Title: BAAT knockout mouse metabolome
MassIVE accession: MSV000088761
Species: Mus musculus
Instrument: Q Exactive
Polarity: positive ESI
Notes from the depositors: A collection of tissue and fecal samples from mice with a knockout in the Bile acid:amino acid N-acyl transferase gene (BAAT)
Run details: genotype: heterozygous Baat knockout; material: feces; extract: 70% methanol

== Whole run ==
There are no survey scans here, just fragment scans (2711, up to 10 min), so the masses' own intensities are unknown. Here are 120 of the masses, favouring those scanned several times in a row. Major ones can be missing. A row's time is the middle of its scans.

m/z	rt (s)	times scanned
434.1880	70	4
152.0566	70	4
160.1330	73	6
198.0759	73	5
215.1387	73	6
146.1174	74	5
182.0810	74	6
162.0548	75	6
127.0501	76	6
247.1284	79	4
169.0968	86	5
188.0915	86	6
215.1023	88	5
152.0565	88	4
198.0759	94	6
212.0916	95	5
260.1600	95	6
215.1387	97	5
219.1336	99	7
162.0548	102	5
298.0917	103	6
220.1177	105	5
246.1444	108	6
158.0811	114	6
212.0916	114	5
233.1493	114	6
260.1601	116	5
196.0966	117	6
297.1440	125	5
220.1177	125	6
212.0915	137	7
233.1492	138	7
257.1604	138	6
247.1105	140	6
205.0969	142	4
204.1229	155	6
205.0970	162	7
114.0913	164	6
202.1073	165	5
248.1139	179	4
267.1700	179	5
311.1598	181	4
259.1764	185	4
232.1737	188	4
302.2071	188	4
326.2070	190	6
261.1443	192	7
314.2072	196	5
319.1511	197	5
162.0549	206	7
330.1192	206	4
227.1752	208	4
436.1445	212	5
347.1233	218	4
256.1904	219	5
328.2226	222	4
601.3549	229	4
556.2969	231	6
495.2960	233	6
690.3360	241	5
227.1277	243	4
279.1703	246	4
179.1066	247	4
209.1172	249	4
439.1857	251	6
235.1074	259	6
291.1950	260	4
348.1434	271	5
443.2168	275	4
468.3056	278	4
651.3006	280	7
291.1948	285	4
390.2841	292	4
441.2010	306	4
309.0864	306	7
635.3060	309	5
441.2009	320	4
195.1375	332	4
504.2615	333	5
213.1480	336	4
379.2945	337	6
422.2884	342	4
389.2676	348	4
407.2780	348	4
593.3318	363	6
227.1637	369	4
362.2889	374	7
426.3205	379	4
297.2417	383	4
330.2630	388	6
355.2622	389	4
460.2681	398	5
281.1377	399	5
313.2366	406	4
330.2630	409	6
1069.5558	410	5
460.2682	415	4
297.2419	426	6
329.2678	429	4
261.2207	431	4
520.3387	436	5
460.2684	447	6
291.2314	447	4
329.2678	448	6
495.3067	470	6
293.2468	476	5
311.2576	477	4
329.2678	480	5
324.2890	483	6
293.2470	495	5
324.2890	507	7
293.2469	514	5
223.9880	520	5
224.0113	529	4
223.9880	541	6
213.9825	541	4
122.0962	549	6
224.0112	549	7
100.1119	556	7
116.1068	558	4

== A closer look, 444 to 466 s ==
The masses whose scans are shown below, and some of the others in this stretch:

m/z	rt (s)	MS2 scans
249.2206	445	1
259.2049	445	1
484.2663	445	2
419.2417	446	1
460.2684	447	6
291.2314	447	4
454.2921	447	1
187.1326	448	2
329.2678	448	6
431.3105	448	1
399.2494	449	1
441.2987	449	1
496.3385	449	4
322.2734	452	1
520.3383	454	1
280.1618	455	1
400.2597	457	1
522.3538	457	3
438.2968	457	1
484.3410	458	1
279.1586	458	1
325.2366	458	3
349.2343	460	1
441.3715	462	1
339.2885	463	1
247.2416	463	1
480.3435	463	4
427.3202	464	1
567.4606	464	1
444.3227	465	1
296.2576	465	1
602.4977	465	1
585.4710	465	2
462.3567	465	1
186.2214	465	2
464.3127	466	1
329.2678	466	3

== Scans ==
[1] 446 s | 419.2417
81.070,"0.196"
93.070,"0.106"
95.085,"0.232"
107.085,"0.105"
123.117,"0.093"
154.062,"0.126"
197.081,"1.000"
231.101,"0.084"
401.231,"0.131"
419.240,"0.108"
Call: Ion formula C24H35O6+; adduct and structure open. Estimated probability 1.00. Likely class: Prenol lipids.
Peak formulas, by exact mass:
  m/z 81.070 C6H9+
  m/z 93.070 C7H9+
  m/z 95.085 C7H11+
  m/z 107.085 C8H11+
  m/z 123.117 C9H15+
  m/z 154.062 C8H10O3+•
  m/z 197.081 C10H13O4+
  m/z 231.101 C14H15O3+
  m/z 401.231 C24H33O5+
  m/z 419.240 precursor

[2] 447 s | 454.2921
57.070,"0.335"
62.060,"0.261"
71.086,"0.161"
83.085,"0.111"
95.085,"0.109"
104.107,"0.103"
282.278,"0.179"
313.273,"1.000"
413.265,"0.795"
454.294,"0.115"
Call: Level 3: LPE 16:0 | C21H44NO7P | [M+H]+.
Peak formulas, by exact mass:
  m/z 57.070 C4H9+
  m/z 62.060 C2H8NO+
  m/z 71.086 C5H11+
  m/z 83.085 C6H11+
  m/z 95.085 C7H11+
  m/z 282.278 C18H36NO+
  m/z 313.273 C19H37O3+
  m/z 413.265 C19H42O7P+
  m/z 454.294 precursor

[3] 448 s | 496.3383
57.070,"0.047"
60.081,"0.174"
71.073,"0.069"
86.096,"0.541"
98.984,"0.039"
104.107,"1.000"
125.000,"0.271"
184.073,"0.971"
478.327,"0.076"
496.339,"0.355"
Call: lysophosphatidylcholine; LPC 16:0; C24H50NO7P; [M+H]+.
Peak formulas, by exact mass:
  m/z 57.070 C4H9+
  m/z 60.081 C3H10N+
  m/z 86.096 C5H12N+
  m/z 104.107 C5H14NO+
  m/z 125.000 C2H6O4P+
  m/z 184.073 C5H15NO4P+
  m/z 478.327 C24H49NO6P+
  m/z 496.339 precursor

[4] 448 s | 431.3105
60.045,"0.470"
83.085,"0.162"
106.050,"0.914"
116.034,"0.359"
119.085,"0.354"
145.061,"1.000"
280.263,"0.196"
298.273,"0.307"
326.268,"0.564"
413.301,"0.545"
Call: C22H43N2O6+; most likely C22H42N2O6 as [M+H]+. No structure assigned. Estimated probability 0.97. Likely class: Carboxylic acids and derivatives.
Peak formulas, by exact mass:
  m/z 60.045 C2H6NO+
  m/z 83.085 C6H11+
  m/z 106.050 C3H8NO3+
  m/z 116.034 C4H6NO3+
  m/z 119.085 C9H11+
  m/z 145.061 C5H9N2O3+
  m/z 280.263 C18H34NO+
  m/z 298.273 C18H36NO2+
  m/z 326.268 C19H36NO3+
  m/z 413.301 C22H41N2O5+

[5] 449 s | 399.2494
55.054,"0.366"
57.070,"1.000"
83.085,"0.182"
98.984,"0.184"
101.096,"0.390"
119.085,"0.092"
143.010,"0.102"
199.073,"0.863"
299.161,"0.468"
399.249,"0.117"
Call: Best structure, with high confidence: Tri(butoxyethyl)phosphate, CCCCOCCOP(=O)(OCCOCCCC)OCCOCCCC (C18H39O7P, [M+H]+). Estimated probability 0.97. Likely class: Organic phosphoric acids and derivatives.
Possible structures for C18H39O7P [M+H]+ (probability):
  Tri(butoxyethyl)phosphate, CCCCOCCOP(=O)(OCCOCCCC)OCCOCCCC (0.97)
  not listed (0.03)
Peak formulas, by exact mass:
  m/z 55.054 C4H7+
  m/z 57.070 C4H9+ (piece *CCCC)
  m/z 83.085 C6H11+
  m/z 98.984 H4O4P+
  m/z 101.096 C6H13O+ (piece *CCOCCCC)
  m/z 119.085 C9H11+
  m/z 143.010 C2H8O5P+
  m/z 199.073 C6H16O5P+
  m/z 299.161 C12H28O6P+ (piece *OP(=O)(OCCOCCCC)OCCOCCCC)
  m/z 399.249 precursor

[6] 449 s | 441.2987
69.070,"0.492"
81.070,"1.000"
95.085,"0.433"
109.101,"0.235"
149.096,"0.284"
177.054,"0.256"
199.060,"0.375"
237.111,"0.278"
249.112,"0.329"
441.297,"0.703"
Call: Tentative composition C28H41O4+. Estimated probability 0.89.
Peak formulas, by exact mass:
  m/z 69.070 C5H9+
  m/z 81.070 C6H9+
  m/z 95.085 C7H11+
  m/z 109.101 C8H13+
  m/z 149.096 C10H13O+
  m/z 177.054 C10H9O3+
  m/z 237.111 C13H17O4+
  m/z 249.112 C14H17O4+
  m/z 441.297 precursor

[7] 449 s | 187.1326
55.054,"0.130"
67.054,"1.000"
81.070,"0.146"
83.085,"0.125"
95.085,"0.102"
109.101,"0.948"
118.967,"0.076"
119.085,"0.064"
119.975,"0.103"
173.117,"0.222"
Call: C10H19O3+; most likely C10H18O3 as [M+H]+. No structure assigned. Estimated probability 0.98.
Possible structures for C10H18O3 [M+H]+ (probability):
  Methyl 9-oxononanoate, COC(=O)CCCCCCCC=O (0.33)
  not listed (0.67)
Peak formulas, by exact mass:
  m/z 55.054 C4H7+
  m/z 67.054 C5H7+
  m/z 81.070 C6H9+
  m/z 83.085 C6H11+
  m/z 95.085 C7H11+
  m/z 109.101 C8H13+
  m/z 119.085 C9H11+
  m/z 173.117 C9H17O3+

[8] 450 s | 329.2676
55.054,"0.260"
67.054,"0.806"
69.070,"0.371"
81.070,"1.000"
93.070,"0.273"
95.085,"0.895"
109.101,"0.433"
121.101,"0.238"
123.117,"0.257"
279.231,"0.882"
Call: C19H37O4+; most likely C19H36O4 as [M+H]+. No structure assigned. Estimated probability 0.87.
Peak formulas, by exact mass:
  m/z 55.054 C4H7+
  m/z 67.054 C5H7+
  m/z 69.070 C5H9+
  m/z 81.070 C6H9+
  m/z 93.070 C7H9+
  m/z 95.085 C7H11+
  m/z 109.101 C8H13+
  m/z 121.101 C9H13+
  m/z 123.117 C9H15+
  m/z 279.231 C18H31O2+

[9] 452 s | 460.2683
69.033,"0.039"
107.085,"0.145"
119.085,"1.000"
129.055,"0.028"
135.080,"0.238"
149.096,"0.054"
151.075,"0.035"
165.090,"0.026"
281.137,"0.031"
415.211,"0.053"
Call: Ion formula C26H38NO6+; adduct and structure open. Another ion of the same compound would help confirm this. Estimated probability 0.93.
Peak formulas, by exact mass:
  m/z 107.085 C8H11+
  m/z 119.085 C9H11+
  m/z 135.080 C9H11O+
  m/z 149.096 C10H13O+
  m/z 415.211 C24H31O6+

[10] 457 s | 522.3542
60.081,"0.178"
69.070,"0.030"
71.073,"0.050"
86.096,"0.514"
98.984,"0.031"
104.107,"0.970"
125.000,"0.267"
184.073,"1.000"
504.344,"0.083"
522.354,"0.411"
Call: [M+H]+ of LPC 18:1, C26H52NO7P (rule-based lipid annotation).
Peak formulas, by exact mass:
  m/z 60.081 C3H10N+
  m/z 86.096 C5H12N+
  m/z 104.107 C5H14NO+
  m/z 125.000 C2H6O4P+
  m/z 184.073 C5H15NO4P+
  m/z 504.344 C26H51NO6P+
  m/z 522.354 precursor

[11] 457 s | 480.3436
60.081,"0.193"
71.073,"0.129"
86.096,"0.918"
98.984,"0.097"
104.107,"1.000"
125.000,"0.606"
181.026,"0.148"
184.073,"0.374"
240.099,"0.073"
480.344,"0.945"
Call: Ion formula C24H51NO6P+; adduct and structure open. Estimated probability 1.00.
Peak formulas, by exact mass:
  m/z 60.081 C3H10N+
  m/z 86.096 C5H12N+
  m/z 98.984 H4O4P+
  m/z 104.107 C5H14NO+
  m/z 125.000 C2H6O4P+
  m/z 181.026 C5H10O5P+
  m/z 184.073 C5H15NO4P+
  m/z 240.099 C8H19NO5P+
  m/z 480.344 precursor

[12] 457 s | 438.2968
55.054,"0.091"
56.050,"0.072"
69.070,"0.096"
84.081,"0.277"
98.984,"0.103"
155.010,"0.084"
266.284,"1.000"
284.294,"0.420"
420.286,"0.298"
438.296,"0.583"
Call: Level 3: C21H44NO6P | [M+H]+ | LPE O-16:1 or isomer. Compound class: ether lysophosphatidylethanolamine.
Peak formulas, by exact mass:
  m/z 84.081 C5H10N+
  m/z 98.984 H4O4P+
  m/z 155.010 C3H8O5P+
  m/z 266.284 C18H36N+
  m/z 284.294 C18H38NO+
  m/z 420.286 C21H43NO5P+
  m/z 438.296 precursor

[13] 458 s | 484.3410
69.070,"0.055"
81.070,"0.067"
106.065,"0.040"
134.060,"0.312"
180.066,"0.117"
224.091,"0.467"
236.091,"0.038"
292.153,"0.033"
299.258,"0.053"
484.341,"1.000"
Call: Formula only (level 4): ion C30H46NO4+; adduct uncertain.
Peak formulas, by exact mass:
  m/z 69.070 C5H9+
  m/z 81.070 C6H9+
  m/z 106.065 C7H8N+
  m/z 134.060 C8H8NO+
  m/z 180.066 C9H10NO3+
  m/z 224.091 C11H14NO4+
  m/z 236.091 C12H14NO4+
  m/z 292.153 C16H22NO4+
  m/z 299.258 C18H35O3+
  m/z 484.341 precursor

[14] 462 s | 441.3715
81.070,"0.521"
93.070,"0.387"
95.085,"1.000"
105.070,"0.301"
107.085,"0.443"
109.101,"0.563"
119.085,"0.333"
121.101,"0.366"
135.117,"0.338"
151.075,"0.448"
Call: Ion formula C30H49O2+; adduct and structure open. Estimated probability 1.00. Likely class: Prenol lipids.
Peak formulas, by exact mass:
  m/z 81.070 C6H9+
  m/z 93.070 C7H9+
  m/z 95.085 C7H11+
  m/z 105.070 C8H9+
  m/z 107.085 C8H11+
  m/z 109.101 C8H13+
  m/z 119.085 C9H11+
  m/z 121.101 C9H13+
  m/z 135.117 C10H15+
  m/z 151.075 C9H11O2+

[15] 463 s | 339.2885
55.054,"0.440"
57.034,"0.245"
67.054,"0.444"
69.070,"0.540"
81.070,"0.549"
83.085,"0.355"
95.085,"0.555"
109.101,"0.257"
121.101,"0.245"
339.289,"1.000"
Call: C21H39O3+; most likely C21H40O4 as [M+H-H2O]+. No structure assigned. Estimated probability 0.98. Likely class: Glycerolipids.
Peak formulas, by exact mass:
  m/z 55.054 C4H7+
  m/z 57.034 C3H5O+
  m/z 67.054 C5H7+
  m/z 69.070 C5H9+
  m/z 81.070 C6H9+
  m/z 83.085 C6H11+
  m/z 95.085 C7H11+
  m/z 109.101 C8H13+
  m/z 121.101 C9H13+
  m/z 339.289 precursor

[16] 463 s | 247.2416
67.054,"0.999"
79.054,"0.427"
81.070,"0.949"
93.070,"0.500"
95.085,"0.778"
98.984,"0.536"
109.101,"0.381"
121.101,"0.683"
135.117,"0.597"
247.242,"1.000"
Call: Ion formula C18H31+; adduct and structure open. Estimated probability 1.00.
Peak formulas, by exact mass:
  m/z 67.054 C5H7+
  m/z 79.054 C6H7+
  m/z 81.070 C6H9+
  m/z 93.070 C7H9+
  m/z 95.085 C7H11+
  m/z 109.101 C8H13+
  m/z 121.101 C9H13+
  m/z 135.117 C10H15+
  m/z 247.242 precursor

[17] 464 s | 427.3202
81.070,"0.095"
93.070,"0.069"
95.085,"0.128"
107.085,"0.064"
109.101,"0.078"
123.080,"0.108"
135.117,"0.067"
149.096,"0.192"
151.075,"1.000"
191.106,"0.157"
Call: Ion formula C28H43O3+; adduct and structure open. Estimated probability 1.00. Likely class: Prenol lipids.
Peak formulas, by exact mass:
  m/z 81.070 C6H9+
  m/z 93.070 C7H9+
  m/z 95.085 C7H11+
  m/z 107.085 C8H11+
  m/z 109.101 C8H13+
  m/z 123.080 C8H11O+
  m/z 135.117 C10H15+
  m/z 149.096 C10H13O+
  m/z 151.075 C9H11O2+
  m/z 191.106 C12H15O2+

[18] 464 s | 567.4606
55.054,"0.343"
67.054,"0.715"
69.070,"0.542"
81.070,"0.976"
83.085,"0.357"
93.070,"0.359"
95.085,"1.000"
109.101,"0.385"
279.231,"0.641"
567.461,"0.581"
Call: Tentative composition C34H63O6+. Estimated probability 0.53.
Peak formulas, by exact mass:
  m/z 55.054 C4H7+
  m/z 67.054 C5H7+
  m/z 69.070 C5H9+
  m/z 81.070 C6H9+
  m/z 83.085 C6H11+
  m/z 93.070 C7H9+
  m/z 95.085 C7H11+
  m/z 109.101 C8H13+
  m/z 279.231 C18H31O2+
  m/z 567.461 precursor

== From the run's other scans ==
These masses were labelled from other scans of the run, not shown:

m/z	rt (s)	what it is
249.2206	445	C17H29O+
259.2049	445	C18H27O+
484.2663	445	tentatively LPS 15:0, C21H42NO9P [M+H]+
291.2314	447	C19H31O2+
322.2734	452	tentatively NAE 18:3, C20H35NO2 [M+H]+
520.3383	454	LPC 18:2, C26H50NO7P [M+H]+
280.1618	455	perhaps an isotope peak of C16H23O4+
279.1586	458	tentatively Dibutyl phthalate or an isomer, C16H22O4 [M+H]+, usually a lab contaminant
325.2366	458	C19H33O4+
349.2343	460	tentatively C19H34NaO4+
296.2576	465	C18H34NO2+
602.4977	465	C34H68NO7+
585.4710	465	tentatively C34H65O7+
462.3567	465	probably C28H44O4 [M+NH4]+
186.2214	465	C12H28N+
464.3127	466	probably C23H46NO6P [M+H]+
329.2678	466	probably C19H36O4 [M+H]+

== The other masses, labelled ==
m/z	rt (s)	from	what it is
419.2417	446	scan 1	C24H35O6+
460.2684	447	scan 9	probably C26H38NO6+
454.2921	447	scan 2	LPE 16:0, C21H44NO7P [M+H]+
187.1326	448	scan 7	probably C10H18O3 [M+H]+
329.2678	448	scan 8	probably C19H36O4 [M+H]+
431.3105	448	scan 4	probably C22H42N2O6 [M+H]+
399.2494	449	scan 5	Tri(butoxyethyl)phosphate, C18H39O7P [M+H]+, usually a lab contaminant
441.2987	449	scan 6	tentatively C28H41O4+
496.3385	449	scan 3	LPC 16:0, C24H50NO7P [M+H]+
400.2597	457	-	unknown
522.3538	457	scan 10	LPC 18:1, C26H52NO7P [M+H]+
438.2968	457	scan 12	tentatively LPE O-16:1 or an isomer, C21H44NO6P [M+H]+
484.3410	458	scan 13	C30H46NO4+
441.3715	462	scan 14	C30H49O2+
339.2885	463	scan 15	probably C21H40O4 [M+H-H2O]+
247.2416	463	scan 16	C18H31+
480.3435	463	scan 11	C24H51NO6P+
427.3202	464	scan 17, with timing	probably [M+H-H2O]+ of the molecule that gives 462.3567 (C28H44O4)
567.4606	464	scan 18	tentatively C34H63O6+
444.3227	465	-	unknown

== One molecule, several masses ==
- At 465 s, 2 masses probably come from one molecule, C28H44O4: 462.3567 [M+NH4]+ and 427.3202 [M+H-H2O]+.